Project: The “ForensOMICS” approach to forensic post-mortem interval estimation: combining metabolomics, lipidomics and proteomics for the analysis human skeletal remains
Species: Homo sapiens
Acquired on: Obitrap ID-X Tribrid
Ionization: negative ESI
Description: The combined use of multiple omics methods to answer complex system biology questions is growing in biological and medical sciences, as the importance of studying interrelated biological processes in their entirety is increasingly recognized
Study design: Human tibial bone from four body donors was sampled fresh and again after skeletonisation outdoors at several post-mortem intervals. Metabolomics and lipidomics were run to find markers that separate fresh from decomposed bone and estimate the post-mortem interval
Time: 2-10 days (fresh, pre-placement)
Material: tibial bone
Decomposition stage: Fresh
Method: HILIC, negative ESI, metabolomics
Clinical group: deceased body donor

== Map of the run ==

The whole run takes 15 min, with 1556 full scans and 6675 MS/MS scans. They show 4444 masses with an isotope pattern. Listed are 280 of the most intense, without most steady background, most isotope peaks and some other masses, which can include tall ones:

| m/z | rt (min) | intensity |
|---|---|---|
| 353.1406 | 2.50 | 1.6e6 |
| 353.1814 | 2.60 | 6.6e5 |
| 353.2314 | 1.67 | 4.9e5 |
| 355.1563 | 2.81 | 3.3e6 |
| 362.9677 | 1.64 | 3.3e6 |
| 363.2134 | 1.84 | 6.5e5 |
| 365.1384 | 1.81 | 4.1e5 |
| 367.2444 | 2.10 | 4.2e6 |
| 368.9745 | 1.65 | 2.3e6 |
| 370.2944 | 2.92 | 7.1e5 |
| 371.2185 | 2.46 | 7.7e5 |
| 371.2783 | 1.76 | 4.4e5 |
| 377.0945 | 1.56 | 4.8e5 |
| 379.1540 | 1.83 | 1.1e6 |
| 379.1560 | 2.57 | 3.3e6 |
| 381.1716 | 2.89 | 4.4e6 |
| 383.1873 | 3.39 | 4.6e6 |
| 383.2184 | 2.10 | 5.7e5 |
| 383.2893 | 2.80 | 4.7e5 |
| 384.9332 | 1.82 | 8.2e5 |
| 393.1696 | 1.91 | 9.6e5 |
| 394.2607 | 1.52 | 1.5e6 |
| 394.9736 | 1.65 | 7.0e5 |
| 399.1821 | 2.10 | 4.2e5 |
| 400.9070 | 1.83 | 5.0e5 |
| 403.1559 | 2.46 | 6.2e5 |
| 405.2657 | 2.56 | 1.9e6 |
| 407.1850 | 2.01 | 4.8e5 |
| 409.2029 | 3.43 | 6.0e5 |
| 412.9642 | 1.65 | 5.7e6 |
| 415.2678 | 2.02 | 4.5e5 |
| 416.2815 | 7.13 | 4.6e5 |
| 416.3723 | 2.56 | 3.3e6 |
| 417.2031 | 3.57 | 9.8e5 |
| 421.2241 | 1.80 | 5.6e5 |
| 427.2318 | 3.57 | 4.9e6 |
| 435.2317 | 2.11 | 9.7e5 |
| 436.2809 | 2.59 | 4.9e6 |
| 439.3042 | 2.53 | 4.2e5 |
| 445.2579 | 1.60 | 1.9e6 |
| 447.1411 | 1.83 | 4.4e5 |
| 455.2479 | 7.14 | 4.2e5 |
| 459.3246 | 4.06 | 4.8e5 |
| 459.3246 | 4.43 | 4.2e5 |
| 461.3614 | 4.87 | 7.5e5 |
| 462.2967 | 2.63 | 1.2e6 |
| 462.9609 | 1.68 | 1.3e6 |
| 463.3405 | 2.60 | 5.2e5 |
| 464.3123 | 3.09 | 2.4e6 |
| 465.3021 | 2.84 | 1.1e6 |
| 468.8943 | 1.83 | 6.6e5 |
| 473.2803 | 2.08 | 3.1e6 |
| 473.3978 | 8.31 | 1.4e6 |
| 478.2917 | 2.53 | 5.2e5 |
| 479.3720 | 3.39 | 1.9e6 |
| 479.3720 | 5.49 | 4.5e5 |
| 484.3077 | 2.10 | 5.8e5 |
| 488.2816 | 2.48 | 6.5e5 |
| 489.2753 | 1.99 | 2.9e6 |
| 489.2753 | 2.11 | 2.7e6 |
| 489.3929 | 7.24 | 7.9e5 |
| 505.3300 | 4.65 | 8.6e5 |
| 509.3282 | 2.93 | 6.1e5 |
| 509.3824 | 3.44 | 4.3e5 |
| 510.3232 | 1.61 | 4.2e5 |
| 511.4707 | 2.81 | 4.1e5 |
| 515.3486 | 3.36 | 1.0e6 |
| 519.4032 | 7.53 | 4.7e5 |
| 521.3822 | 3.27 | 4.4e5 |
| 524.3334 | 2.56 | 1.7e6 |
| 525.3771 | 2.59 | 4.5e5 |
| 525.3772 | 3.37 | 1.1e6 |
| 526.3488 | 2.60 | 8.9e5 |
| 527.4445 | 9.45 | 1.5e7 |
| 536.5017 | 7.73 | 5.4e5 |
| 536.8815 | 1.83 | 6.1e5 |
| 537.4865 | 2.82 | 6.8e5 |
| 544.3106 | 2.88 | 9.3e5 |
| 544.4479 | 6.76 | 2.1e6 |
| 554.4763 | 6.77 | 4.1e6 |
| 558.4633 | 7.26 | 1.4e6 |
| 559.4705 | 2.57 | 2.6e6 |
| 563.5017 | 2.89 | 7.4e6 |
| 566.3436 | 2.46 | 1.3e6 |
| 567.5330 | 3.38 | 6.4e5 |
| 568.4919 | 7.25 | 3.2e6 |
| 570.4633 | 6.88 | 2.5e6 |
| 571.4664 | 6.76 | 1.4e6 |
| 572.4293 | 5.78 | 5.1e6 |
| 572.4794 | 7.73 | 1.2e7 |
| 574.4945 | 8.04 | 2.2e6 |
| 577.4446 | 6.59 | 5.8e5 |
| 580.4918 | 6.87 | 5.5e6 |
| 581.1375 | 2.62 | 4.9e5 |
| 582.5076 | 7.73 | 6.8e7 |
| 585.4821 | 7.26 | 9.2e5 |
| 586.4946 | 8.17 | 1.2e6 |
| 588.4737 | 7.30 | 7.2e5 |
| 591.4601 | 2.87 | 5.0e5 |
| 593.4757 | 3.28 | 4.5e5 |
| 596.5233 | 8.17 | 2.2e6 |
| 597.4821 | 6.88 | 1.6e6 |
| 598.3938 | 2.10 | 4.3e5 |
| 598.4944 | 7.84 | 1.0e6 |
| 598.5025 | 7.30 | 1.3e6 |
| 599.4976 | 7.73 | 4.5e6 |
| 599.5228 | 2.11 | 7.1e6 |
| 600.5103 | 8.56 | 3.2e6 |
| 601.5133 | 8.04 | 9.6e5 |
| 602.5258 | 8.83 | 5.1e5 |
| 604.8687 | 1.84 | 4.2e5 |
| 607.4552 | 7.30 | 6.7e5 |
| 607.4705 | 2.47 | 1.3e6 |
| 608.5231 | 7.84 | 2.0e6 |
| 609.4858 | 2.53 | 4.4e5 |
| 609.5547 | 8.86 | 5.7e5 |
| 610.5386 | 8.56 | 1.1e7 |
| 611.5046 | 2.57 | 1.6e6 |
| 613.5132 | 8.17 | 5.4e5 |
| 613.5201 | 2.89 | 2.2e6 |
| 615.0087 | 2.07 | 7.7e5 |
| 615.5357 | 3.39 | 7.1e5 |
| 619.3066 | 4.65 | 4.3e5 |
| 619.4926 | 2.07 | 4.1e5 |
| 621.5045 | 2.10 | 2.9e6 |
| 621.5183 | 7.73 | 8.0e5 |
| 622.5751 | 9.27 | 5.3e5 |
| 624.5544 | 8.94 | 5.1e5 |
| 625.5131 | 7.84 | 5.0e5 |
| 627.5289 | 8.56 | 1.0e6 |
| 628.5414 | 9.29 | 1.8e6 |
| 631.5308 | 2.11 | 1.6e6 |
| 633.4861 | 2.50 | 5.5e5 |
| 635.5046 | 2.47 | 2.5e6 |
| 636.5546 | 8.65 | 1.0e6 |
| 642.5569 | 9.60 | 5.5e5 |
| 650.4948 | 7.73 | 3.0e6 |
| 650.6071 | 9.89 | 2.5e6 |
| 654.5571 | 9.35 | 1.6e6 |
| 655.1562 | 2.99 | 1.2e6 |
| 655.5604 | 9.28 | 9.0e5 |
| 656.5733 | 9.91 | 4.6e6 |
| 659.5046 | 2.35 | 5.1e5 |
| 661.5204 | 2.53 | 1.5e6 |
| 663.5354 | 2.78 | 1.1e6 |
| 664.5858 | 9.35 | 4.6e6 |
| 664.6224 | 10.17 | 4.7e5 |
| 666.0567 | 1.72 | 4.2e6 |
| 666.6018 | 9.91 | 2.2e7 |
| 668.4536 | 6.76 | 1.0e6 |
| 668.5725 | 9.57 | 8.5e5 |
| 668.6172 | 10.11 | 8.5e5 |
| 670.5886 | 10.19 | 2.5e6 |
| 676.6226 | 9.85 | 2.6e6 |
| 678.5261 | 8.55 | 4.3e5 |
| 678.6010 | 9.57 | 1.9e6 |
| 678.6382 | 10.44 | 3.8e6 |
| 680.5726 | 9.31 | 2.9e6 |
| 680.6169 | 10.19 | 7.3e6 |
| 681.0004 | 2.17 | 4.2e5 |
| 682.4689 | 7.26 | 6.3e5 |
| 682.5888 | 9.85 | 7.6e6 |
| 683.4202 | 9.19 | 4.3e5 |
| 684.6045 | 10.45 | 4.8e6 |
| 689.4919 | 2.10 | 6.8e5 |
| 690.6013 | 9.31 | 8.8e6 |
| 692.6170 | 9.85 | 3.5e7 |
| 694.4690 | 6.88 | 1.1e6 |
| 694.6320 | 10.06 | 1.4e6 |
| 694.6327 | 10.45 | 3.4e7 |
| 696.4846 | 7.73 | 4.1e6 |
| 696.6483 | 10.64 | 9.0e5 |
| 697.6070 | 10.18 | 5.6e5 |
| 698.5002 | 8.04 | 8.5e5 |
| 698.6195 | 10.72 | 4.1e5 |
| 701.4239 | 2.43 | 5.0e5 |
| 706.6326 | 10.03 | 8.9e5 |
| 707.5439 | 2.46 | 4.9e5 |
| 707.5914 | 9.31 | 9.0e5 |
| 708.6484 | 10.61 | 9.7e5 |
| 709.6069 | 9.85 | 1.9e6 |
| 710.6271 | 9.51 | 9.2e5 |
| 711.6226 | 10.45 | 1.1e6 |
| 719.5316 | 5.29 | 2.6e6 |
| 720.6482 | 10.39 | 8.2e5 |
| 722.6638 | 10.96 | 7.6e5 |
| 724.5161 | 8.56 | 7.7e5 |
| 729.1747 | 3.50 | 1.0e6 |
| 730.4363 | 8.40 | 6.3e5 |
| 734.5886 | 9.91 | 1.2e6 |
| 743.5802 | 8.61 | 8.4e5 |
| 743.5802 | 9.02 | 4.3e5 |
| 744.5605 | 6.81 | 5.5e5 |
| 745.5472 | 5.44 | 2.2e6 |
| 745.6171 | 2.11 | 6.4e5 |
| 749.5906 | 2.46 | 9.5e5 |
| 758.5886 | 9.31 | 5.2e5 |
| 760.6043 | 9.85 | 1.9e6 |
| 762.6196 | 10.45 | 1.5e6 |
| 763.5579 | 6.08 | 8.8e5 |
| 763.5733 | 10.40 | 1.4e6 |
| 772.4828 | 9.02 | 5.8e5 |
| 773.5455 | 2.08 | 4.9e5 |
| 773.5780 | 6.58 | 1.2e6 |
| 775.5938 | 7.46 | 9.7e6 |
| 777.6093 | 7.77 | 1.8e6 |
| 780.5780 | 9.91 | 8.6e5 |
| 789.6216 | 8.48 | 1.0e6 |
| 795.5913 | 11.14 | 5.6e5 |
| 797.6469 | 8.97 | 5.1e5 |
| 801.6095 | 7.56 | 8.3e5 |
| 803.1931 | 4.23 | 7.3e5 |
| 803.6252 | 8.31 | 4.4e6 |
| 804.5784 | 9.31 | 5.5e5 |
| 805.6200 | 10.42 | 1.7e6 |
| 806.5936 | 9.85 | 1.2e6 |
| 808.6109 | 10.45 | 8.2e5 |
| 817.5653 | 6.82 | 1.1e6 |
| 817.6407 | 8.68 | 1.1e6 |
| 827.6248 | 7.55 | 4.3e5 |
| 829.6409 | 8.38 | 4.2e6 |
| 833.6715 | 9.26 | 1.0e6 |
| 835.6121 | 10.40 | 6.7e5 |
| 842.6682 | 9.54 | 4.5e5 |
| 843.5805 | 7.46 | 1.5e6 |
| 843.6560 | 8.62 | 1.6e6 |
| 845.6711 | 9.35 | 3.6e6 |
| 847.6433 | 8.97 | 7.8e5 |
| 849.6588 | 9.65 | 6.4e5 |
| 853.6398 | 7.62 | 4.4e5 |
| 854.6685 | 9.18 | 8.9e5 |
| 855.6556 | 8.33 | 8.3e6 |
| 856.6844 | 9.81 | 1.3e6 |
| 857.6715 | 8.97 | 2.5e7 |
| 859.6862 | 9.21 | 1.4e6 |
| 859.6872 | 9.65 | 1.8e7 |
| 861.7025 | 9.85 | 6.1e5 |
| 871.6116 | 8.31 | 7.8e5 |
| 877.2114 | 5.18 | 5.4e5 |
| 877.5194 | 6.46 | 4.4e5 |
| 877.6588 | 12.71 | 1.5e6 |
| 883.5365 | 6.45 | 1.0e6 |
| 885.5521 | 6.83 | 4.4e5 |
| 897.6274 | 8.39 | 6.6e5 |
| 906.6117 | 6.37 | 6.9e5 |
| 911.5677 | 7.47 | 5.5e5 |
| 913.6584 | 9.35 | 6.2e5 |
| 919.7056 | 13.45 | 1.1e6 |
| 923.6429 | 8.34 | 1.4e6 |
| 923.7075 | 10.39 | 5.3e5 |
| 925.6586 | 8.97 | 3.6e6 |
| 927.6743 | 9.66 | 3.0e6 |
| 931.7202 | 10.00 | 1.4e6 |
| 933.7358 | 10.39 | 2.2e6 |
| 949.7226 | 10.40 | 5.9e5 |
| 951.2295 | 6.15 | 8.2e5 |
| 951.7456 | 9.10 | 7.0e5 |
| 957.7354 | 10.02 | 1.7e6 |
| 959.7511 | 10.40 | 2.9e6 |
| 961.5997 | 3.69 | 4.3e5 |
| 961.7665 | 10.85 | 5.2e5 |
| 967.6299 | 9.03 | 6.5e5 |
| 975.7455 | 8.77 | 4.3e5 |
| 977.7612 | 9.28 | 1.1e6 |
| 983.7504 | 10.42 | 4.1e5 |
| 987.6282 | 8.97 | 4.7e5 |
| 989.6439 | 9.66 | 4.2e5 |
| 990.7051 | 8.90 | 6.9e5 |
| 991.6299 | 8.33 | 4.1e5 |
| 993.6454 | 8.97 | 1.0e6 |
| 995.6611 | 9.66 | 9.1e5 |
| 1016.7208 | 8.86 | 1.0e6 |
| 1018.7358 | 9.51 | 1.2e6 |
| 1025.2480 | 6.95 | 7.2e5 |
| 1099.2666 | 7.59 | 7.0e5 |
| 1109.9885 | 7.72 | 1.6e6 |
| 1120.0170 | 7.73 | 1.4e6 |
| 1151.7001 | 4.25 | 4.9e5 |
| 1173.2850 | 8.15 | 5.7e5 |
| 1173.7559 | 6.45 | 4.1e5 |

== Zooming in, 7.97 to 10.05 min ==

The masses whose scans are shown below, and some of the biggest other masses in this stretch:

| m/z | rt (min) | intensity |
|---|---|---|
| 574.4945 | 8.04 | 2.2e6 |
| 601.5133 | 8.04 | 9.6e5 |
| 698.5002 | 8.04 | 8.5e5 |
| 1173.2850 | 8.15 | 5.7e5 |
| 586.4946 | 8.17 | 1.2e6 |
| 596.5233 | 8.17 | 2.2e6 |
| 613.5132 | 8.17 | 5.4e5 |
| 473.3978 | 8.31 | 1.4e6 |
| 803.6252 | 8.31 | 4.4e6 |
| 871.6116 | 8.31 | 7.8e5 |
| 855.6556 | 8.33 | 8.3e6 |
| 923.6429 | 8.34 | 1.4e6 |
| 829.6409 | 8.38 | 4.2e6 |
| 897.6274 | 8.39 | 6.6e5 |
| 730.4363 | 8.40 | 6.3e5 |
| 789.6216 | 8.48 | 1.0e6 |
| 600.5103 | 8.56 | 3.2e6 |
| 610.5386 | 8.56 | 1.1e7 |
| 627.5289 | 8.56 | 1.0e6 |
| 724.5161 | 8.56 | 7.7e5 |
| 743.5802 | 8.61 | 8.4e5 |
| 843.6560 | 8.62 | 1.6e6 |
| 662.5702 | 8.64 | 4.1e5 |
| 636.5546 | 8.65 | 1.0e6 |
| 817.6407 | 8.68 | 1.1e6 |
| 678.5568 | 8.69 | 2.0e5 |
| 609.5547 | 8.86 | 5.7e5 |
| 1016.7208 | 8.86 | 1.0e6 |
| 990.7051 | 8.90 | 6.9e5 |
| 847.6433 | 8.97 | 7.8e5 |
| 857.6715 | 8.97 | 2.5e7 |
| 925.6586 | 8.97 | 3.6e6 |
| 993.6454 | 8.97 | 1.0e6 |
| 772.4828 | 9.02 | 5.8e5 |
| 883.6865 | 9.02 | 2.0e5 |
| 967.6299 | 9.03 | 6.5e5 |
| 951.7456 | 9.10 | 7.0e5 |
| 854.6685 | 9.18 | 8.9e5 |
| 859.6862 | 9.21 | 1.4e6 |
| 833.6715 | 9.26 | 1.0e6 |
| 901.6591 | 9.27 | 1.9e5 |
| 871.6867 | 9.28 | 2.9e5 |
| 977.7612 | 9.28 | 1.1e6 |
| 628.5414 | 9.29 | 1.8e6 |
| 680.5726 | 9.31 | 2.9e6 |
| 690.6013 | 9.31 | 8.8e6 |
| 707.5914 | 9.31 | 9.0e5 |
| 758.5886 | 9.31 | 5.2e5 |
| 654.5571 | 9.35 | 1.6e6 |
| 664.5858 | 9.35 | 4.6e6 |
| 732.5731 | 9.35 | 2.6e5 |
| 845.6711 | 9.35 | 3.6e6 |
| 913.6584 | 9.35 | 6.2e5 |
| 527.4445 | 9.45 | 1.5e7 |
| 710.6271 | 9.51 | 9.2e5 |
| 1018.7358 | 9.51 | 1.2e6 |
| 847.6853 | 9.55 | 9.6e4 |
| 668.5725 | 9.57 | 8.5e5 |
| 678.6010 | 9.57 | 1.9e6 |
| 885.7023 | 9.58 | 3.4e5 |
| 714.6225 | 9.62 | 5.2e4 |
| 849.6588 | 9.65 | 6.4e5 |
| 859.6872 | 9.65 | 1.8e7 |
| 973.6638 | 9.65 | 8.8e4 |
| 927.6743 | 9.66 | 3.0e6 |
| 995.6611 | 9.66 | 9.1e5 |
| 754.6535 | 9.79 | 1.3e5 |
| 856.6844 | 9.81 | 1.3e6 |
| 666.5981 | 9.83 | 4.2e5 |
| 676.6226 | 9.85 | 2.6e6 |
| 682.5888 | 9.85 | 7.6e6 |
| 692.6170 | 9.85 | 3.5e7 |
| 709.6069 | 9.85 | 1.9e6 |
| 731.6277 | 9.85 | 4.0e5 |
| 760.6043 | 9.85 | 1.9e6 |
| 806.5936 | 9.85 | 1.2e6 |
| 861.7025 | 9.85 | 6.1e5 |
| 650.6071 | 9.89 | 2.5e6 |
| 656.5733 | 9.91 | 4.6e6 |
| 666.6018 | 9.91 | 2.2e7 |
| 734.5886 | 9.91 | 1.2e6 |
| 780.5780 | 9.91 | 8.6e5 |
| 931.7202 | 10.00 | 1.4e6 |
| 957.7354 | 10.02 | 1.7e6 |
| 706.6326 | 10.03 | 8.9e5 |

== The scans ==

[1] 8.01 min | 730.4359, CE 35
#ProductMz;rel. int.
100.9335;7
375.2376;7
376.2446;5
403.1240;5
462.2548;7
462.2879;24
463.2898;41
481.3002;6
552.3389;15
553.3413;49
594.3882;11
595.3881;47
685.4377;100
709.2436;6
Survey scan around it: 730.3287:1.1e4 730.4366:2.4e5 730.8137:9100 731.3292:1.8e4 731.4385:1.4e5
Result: Formula candidates: C37H64NO13- 0.25. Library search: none.

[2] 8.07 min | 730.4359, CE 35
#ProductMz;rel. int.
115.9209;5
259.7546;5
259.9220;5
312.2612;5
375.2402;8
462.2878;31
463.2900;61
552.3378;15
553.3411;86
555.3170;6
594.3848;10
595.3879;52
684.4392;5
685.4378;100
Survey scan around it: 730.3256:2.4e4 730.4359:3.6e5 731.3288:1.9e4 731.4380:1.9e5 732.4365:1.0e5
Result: Formula candidates: C37H64NO13- 0.25. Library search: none.

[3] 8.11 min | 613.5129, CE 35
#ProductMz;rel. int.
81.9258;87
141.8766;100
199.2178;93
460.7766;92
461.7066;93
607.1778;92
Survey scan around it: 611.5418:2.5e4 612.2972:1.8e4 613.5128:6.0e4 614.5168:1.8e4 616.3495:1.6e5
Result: Reads as inorganic or metal-containing ion. Estimated probability 0.65.

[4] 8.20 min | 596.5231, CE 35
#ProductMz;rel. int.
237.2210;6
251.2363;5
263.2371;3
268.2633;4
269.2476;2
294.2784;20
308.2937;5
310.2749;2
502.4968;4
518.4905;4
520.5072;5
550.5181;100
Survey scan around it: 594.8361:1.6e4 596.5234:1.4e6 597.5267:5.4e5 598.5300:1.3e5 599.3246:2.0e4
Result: C35H69NO3, [M+HCOO]-: Cer 35:1;O2 or an isomer (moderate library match). Compound class: ceramide.

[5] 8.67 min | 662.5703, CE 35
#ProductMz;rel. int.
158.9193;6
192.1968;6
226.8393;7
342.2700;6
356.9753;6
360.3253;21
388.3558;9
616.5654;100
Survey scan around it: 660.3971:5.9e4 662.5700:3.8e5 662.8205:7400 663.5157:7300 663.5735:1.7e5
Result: Assigned product ions: 616.5654 C40H74NO3-, 388.3558 C26H46NO-, 360.3253 C24H42NO-. The ion is C41H76NO5-. Estimated probability 0.97. Likely class: Sphingolipids.

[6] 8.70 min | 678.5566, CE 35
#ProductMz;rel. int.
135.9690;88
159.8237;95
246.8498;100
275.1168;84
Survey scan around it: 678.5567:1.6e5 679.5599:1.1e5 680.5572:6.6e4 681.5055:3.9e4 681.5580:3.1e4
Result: Reads as inorganic or metal-containing ion. Estimated probability 0.65.

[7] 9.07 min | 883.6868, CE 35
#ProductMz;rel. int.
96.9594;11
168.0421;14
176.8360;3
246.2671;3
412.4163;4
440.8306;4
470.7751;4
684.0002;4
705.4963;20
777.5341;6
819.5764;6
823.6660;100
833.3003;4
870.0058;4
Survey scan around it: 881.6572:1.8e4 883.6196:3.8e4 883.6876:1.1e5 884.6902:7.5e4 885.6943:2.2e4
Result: Assigned ions: 823.6660 C48H92N2O6P-, 168.0421 C4H11NO4P-. SM 44:3;O2, C49H95N2O6P, [M+HCOO]-; sphingomyelin by its class-specific fragments.

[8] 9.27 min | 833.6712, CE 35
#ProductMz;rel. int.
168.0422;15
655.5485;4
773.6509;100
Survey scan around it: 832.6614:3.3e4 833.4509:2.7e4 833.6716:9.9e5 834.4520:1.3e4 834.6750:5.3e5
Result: SM 40:0;O2, C45H93N2O6P, [M+HCOO]-; sphingomyelin by its class-specific fragments. Sum composition; the individual chains are not resolved.

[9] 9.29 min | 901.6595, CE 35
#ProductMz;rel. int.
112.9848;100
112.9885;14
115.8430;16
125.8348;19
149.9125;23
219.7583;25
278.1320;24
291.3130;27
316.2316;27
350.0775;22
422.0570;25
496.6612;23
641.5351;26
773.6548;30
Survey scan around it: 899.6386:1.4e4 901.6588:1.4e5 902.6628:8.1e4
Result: Comes out with scan 8, and together they fit one molecule, C45H93N2O6P, as [M+HCOO]- there and [M+HCOO+HCOONa]- here. The ion is then C47H95N2NaO10P-.

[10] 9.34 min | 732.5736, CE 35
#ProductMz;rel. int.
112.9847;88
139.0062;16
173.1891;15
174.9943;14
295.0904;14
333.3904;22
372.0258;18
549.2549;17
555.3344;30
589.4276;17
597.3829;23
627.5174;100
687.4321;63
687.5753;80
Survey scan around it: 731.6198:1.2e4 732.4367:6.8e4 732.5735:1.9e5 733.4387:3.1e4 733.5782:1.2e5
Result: The ion is C42H79NNaO7-. Another ion of the same compound would help confirm this. Estimated probability 0.98.

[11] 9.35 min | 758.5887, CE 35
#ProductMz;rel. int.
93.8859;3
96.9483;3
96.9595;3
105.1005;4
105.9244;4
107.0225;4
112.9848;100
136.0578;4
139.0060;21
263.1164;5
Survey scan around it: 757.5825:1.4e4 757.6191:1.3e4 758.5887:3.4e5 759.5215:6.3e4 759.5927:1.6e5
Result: The ion is C44H81NNaO7-. Another ion of the same compound would help confirm this. Estimated probability 0.98.

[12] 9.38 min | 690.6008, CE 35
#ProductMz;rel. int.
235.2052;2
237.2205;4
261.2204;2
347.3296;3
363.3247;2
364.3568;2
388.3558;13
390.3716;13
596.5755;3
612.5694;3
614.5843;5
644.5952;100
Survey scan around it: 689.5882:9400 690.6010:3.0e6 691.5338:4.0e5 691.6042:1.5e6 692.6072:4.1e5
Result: Fragment formulas: 644.5952 C42H78NO3-, 614.5843 C41H76NO2-, 390.3716 C26H48NO-, 388.3558 C26H46NO-, 237.2205 C16H29O-. The ion is C43H80NO5-. Estimated probability 1.00.

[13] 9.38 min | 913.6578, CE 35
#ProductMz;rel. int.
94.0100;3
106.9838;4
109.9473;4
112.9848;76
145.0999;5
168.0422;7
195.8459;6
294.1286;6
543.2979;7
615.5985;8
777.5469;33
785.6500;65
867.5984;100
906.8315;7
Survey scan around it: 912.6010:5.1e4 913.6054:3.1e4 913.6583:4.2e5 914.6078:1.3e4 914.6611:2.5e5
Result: The ion is C48H95N2NaO10P-. Another ion of the same compound would help confirm this. Estimated probability 0.95.

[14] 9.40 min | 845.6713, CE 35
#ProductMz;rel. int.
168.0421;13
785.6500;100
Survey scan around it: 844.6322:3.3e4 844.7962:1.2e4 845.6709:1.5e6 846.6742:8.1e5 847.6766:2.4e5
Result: C47H94N2O8P-; most likely C46H93N2O6P as [M+HCOO]-. No structure assigned. Estimated probability 0.91. Likely class: Sphingolipids.

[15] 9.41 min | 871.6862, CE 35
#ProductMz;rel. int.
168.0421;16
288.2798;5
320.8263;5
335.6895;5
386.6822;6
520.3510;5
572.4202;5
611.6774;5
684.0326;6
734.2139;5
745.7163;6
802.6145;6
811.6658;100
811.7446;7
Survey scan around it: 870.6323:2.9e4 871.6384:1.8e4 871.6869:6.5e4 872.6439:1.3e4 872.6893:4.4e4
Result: Peaks explained: 811.6658 C47H92N2O6P-, 745.7163 C48H93N2O3-, 168.0421 C4H11NO4P-. sphingomyelin; SM 43:2;O2; C48H95N2O6P; [M+HCOO]-.

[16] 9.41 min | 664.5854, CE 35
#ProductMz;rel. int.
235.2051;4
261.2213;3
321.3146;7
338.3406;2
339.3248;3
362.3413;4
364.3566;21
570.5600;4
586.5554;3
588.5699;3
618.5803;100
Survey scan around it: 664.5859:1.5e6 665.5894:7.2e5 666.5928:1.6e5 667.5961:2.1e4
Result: The ion is C41H78NO5-. Estimated probability 1.00. Likely class: Fatty Acyls.

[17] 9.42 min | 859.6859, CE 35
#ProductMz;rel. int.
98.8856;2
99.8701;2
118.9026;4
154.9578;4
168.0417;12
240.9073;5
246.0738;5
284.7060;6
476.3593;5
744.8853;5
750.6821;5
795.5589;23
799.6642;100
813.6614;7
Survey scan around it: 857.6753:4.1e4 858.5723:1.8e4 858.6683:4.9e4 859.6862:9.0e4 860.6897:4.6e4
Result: Fragments: 799.6642 C46H92N2O6P-, 168.0417 C4H11NO4P-. SM 42:1;O2, C47H95N2O6P, [M+HCOO]-; sphingomyelin by its class-specific fragments.

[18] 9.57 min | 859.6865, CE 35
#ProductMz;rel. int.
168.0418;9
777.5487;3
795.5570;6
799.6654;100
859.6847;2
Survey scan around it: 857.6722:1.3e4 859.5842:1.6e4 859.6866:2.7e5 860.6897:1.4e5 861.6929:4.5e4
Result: Assigned product ions: 799.6654 C46H92N2O6P-, 168.0418 C4H11NO4P-. [M+HCOO]- of SM 42:1;O2, C47H95N2O6P (rule-based lipid annotation).

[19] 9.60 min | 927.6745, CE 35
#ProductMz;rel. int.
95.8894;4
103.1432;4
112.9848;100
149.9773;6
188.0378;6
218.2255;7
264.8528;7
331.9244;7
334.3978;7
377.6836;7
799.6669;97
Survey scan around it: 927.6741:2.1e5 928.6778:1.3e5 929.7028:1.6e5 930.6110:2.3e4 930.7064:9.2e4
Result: Elutes with scan 18, and the two masses fit one molecule, C47H95N2O6P, as [M+HCOO]- there and [M+HCOO+HCOONa]- here. That would make the ion C49H97N2NaO10P-.

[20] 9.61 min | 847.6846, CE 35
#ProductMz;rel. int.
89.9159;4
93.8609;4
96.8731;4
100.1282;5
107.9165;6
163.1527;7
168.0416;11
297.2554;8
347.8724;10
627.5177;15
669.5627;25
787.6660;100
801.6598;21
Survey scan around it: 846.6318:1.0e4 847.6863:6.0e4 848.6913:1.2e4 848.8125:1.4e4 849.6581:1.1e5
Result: Lipid: SM 41:0;O2 (C46H95N2O6P, [M+HCOO]-). Only the total of carbons and double bonds is known.

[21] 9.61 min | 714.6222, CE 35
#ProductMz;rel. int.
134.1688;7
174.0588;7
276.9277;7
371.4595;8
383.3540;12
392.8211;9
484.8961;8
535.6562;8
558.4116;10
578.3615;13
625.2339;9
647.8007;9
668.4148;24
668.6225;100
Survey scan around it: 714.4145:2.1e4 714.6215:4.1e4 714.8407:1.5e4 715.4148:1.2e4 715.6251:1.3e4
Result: C42H84NO7-; most likely C41H83NO5 as [M+HCOO]-. No structure assigned. Estimated probability 0.93. Likely class: Sphingolipids.

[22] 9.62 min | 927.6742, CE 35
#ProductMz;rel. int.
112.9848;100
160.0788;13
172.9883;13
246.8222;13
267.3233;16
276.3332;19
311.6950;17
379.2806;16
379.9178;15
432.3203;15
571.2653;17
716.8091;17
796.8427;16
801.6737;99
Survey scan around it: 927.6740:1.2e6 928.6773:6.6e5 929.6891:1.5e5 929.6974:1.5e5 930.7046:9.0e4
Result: Appears at about the same time as scan 18, and the two masses fit one molecule, C47H95N2O6P, as [M+HCOO]- there and [M+HCOO+HCOONa]- here. So this ion is probably C49H97N2NaO10P-.

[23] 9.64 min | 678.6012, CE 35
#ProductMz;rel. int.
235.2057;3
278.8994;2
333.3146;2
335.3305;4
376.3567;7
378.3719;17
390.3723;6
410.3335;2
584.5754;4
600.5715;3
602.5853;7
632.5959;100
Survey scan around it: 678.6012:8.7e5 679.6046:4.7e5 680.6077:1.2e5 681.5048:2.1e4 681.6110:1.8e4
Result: Peaks explained: 632.5959 C41H78NO3-, 378.3719 C25H48NO-. The ion is C42H80NO5-. Estimated probability 1.00.

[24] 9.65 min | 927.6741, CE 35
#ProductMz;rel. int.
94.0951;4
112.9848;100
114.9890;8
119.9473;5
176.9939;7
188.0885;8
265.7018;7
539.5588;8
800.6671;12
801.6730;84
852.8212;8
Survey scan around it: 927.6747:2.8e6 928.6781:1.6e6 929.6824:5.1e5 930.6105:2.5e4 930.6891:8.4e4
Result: Appears at about the same time as scan 18, and together they fit one molecule, C47H95N2O6P, as [M+HCOO]- there and [M+HCOO+HCOONa]- here. That would make the ion C49H97N2NaO10P-.

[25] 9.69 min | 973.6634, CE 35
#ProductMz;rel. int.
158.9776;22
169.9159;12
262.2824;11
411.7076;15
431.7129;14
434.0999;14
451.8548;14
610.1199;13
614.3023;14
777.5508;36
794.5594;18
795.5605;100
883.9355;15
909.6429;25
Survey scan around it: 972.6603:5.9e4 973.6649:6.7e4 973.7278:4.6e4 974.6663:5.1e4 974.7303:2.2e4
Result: Precursor loses CH2O2 + H2O to 909.6429. No formula scored well. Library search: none.

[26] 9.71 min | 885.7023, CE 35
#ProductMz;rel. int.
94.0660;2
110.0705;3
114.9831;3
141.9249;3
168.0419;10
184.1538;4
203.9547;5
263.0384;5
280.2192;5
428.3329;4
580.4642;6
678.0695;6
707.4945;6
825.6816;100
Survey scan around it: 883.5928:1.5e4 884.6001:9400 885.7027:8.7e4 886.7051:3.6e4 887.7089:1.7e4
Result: [M+HCOO]- of SM 44:2;O2, C49H97N2O6P (rule-based lipid annotation). Sum composition; the individual chains are not resolved.

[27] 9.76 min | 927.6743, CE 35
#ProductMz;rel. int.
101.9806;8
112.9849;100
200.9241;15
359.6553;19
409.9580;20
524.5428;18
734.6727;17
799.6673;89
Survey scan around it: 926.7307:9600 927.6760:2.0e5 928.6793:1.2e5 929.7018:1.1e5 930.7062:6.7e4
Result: Appears at about the same time as scan 18, and the two masses fit one molecule, C47H95N2O6P, as [M+HCOO]- there and [M+HCOO+HCOONa]- here. That would make the ion C49H97N2NaO10P-.

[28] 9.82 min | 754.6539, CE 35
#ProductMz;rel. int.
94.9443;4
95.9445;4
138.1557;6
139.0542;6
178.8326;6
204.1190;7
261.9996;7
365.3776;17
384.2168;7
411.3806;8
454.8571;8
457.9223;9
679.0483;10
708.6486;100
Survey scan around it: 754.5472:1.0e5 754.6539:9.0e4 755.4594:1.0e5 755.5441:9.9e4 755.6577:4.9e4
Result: Assigned ions: 708.6486 C44H86NO5-, 411.3806 C26H51O3-, 365.3776 C25H49O-, 139.0542 C11H7-. The ion is C45H88NO7-. Estimated probability 1.00. Likely class: Sphingolipids.

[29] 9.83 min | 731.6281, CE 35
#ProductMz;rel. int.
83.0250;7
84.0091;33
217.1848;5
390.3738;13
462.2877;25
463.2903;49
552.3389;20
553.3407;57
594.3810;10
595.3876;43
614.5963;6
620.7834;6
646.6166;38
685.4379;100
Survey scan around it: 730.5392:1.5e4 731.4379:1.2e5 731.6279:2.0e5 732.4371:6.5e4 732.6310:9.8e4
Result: No formula scored well. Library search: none.

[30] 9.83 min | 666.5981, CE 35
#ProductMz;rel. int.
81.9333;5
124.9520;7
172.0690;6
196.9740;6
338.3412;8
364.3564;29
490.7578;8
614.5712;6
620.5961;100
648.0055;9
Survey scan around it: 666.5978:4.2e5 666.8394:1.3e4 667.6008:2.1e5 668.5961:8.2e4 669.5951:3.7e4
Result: Assigned ions: 620.5961 C40H78NO3-, 364.3564 C24H46NO-, 338.3412 C22H44NO-. The ion is C41H80NO5-. Estimated probability 1.00. Likely class: Sphingolipids.

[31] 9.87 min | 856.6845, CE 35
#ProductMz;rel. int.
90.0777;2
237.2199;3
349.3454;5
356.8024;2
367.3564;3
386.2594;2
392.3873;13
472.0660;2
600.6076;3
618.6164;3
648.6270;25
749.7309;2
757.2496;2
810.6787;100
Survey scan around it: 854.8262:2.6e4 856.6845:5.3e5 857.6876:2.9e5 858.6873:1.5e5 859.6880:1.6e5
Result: The ion is C49H94NO10-. Estimated probability 1.00. Likely class: Sphingolipids.

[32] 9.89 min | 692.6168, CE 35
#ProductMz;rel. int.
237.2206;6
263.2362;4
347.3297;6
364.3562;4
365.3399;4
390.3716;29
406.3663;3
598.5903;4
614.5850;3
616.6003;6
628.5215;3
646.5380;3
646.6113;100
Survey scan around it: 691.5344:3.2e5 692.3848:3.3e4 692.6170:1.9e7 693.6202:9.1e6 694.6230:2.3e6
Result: Peaks explained: 646.6113 C42H80NO3-, 390.3716 C26H48NO-. The ion is C43H82NO5-. Estimated probability 1.00. Likely class: Sphingolipids.

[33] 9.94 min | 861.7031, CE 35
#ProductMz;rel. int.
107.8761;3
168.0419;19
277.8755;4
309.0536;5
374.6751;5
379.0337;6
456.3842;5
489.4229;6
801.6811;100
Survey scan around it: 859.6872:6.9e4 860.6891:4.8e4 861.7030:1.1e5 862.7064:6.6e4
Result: Fragment formulas: 801.6811 C46H94N2O6P-, 489.4229 C27H57N2O5-, 168.0419 C4H11NO4P-. Lipid: SM 42:0;O2 (C47H97N2O6P, [M+HCOO]-).

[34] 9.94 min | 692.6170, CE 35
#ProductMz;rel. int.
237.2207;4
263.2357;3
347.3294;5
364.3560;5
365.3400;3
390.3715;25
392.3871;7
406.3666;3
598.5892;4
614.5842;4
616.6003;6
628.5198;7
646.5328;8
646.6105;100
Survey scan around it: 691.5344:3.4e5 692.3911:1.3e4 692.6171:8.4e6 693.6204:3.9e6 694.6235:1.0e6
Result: The ion is C43H82NO5-. Estimated probability 1.00. Likely class: Sphingolipids.

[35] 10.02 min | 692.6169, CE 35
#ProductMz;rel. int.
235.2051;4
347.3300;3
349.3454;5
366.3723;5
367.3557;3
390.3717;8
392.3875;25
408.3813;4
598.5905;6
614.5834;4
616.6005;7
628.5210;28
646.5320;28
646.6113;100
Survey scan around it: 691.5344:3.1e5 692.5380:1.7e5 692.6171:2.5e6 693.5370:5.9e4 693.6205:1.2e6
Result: The ion is C43H82NO5-. Estimated probability 1.00. Likely class: Sphingolipids.

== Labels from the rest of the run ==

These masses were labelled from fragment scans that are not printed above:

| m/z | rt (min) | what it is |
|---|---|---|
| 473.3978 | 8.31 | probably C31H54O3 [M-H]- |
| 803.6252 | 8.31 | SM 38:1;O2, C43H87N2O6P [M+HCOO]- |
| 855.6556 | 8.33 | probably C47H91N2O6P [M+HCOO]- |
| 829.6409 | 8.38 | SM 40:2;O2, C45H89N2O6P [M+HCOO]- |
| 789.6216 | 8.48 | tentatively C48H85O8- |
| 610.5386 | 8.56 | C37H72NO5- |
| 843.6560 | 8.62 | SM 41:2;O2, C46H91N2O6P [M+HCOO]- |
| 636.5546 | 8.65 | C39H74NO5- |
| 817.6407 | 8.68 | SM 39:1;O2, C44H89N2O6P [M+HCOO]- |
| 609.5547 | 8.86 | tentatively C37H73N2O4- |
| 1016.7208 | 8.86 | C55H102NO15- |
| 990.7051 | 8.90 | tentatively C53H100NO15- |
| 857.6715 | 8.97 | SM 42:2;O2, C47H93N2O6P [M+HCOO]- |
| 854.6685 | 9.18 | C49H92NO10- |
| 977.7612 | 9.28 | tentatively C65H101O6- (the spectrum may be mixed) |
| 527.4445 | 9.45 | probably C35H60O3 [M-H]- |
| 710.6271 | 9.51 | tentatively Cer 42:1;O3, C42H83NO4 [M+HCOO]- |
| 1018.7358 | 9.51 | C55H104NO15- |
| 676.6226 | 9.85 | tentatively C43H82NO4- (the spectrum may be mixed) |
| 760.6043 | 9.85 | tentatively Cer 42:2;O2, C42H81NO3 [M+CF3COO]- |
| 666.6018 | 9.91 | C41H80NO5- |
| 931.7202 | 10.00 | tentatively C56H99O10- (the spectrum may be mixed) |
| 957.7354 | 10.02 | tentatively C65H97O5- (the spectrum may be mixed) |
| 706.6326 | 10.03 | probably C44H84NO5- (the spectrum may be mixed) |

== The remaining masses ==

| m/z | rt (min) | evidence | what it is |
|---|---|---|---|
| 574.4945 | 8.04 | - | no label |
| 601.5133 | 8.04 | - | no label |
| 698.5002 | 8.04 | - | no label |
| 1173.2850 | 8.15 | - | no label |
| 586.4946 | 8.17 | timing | probably [M+Cl]- of the molecule that gives 596.5233 (tentatively Cer 35:1;O2 or an isomer) |
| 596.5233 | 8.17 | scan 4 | tentatively Cer 35:1;O2 or an isomer, C35H69NO3 [M+HCOO]- |
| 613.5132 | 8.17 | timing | probably [M+NO3]- of the molecule that gives 596.5233 (tentatively Cer 35:1;O2 or an isomer) |
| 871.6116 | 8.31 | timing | probably [M+HCOO+HCOONa]- of the molecule that gives 803.6252 (SM 38:1;O2) |
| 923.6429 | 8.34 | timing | probably [M+HCOO+HCOONa]- of the molecule that gives 855.6556 (C47H91N2O6P) |
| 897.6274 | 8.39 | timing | probably [M+HCOO+HCOONa]- of the molecule that gives 829.6409 (SM 40:2;O2) |
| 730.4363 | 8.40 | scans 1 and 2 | no label |
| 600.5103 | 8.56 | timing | probably [M+Cl]- of the molecule that gives 610.5386 (C36H71NO3) |
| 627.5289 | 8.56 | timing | probably [M+NO3]- of the molecule that gives 610.5386 (C36H71NO3) |
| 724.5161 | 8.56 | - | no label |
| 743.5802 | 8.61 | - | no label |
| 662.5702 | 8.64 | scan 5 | C41H76NO5- |
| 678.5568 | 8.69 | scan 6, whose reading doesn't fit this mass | no label |
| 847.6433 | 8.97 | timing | probably [M+Cl]- of the molecule that gives 857.6715 (SM 42:2;O2) |
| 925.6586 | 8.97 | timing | probably [M+HCOO+HCOONa]- of the molecule that gives 857.6715 (SM 42:2;O2) |
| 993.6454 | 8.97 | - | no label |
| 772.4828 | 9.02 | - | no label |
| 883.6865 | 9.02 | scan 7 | SM 44:3;O2, C49H95N2O6P [M+HCOO]- |
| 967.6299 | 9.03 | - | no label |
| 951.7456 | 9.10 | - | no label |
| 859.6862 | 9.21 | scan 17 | SM 42:1;O2, C47H95N2O6P [M+HCOO]- |
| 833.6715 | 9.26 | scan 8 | SM 40:0;O2, C45H93N2O6P [M+HCOO]- |
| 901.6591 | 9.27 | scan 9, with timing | probably [M+HCOO+HCOONa]- of the molecule that gives 833.6715 (SM 40:0;O2) |
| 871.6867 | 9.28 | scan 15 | SM 43:2;O2, C48H95N2O6P [M+HCOO]- |
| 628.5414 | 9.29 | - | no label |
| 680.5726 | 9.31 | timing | probably [M+Cl]- of the molecule that gives 690.6013 (C42H79NO3) |
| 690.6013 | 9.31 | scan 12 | C43H80NO5-, which with 680.5726, 707.5914 and 758.5886 fits [M+HCOO]- of C42H79NO3 |
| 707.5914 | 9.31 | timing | probably [M+NO3]- of the molecule that gives 690.6013 (C42H79NO3) |
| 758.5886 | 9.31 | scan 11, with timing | probably [M+HCOO+HCOONa]- of the molecule that gives 690.6013 (C42H79NO3) |
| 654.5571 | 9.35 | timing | probably [M+Cl]- of the molecule that gives 664.5858 (C40H77NO3) |
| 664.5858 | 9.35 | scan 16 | C41H78NO5-, which with 654.5571 and 732.5731 fits [M+HCOO]- of C40H77NO3 |
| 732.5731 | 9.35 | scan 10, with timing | probably [M+HCOO+HCOONa]- of the molecule that gives 664.5858 (C40H77NO3) |
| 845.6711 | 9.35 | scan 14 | probably C46H93N2O6P [M+HCOO]- |
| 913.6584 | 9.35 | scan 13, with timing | probably [M+HCOO+HCOONa]- of the molecule that gives 845.6711 (C46H93N2O6P) |
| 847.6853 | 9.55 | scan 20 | SM 41:0;O2, C46H95N2O6P [M+HCOO]- |
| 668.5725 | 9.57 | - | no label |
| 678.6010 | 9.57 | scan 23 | C42H80NO5- |
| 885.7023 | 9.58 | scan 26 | SM 44:2;O2, C49H97N2O6P [M+HCOO]- |
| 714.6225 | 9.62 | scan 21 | probably C41H83NO5 [M+HCOO]- |
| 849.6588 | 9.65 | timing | probably [M+Cl]- of the molecule that gives 859.6872 (SM 42:1;O2) |
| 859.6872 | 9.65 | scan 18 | SM 42:1;O2, C47H95N2O6P [M+HCOO]- |
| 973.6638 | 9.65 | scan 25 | no label |
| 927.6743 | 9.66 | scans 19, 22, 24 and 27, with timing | probably [M+HCOO+HCOONa]- of the molecule that gives 859.6872 (SM 42:1;O2) |
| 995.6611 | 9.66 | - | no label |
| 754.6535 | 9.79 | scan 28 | C45H88NO7- |
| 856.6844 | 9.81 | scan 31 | C49H94NO10- |
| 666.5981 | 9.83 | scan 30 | C41H80NO5- |
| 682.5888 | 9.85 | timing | probably [M+Cl]- of the molecule that gives 760.6043 (tentatively Cer 42:2;O2) |
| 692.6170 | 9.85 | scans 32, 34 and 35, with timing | probably [M+HCOO]- of the molecule that gives 760.6043 (tentatively Cer 42:2;O2) |
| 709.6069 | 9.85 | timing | probably [M+NO3]- of the molecule that gives 760.6043 (tentatively Cer 42:2;O2) |
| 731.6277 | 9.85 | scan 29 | no label |
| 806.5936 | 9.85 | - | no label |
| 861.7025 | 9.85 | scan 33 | SM 42:0;O2, C47H97N2O6P [M+HCOO]- |
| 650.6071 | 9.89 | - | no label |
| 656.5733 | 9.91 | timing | probably [M+Cl]- of the molecule that gives 666.6018 (C40H79NO3) |
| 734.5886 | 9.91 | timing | probably [M+HCOO+HCOONa]- of the molecule that gives 666.6018 (C40H79NO3) |
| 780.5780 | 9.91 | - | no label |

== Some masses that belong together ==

- At 8.17 min, 3 masses probably come from one molecule, tentatively Cer 35:1;O2 or an isomer (C35H69NO3): 596.5233 [M+HCOO]-, 586.4946 [M+Cl]- and 613.5132 [M+NO3]-.
- At 8.31 min, 2 masses probably come from one molecule, SM 38:1;O2 (C43H87N2O6P): 803.6252 [M+HCOO]- and 871.6116 [M+HCOO+HCOONa]-.
- At 8.33 min, 2 masses probably come from one molecule, C47H91N2O6P: 855.6556 [M+HCOO]- and 923.6429 [M+HCOO+HCOONa]-.
- At 8.38 min, 2 masses probably come from one molecule, SM 40:2;O2 (C45H89N2O6P): 829.6409 [M+HCOO]- and 897.6274 [M+HCOO+HCOONa]-.
- At 8.56 min, 3 masses probably come from one molecule, C36H71NO3: 610.5386 [M+HCOO]-, 600.5103 [M+Cl]- and 627.5289 [M+NO3]-.
- At 8.97 min, 3 masses probably come from one molecule, SM 42:2;O2 (C47H93N2O6P): 857.6715 [M+HCOO]-, 847.6433 [M+Cl]- and 925.6586 [M+HCOO+HCOONa]-.
- At 9.26 min, 2 masses probably come from one molecule, SM 40:0;O2 (C45H93N2O6P): 833.6715 [M+HCOO]- and 901.6591 [M+HCOO+HCOONa]-.
- At 9.31 min, 4 masses probably come from one molecule, C42H79NO3: 690.6013 [M+HCOO]-, 680.5726 [M+Cl]-, 707.5914 [M+NO3]- and 758.5886 [M+HCOO+HCOONa]-.
- At 9.35 min, 2 masses probably come from one molecule, C46H93N2O6P: 845.6711 [M+HCOO]- and 913.6584 [M+HCOO+HCOONa]-.
- At 9.35 min, 3 masses probably come from one molecule, C40H77NO3: 664.5858 [M+HCOO]-, 654.5571 [M+Cl]- and 732.5731 [M+HCOO+HCOONa]-.
- At 9.65 min, 3 masses probably come from one molecule, SM 42:1;O2 (C47H95N2O6P): 859.6872 [M+HCOO]-, 849.6588 [M+Cl]- and 927.6743 [M+HCOO+HCOONa]-.
- At 9.85 min, 4 masses probably come from one molecule, tentatively Cer 42:2;O2 (C42H81NO3): 760.6043 [M+CF3COO]-, 692.6170 [M+HCOO]-, 682.5888 [M+Cl]- and 709.6069 [M+NO3]-.
- At 9.91 min, 3 masses probably come from one molecule, C40H79NO3: 666.6018 [M+HCOO]-, 656.5733 [M+Cl]- and 734.5886 [M+HCOO+HCOONa]-.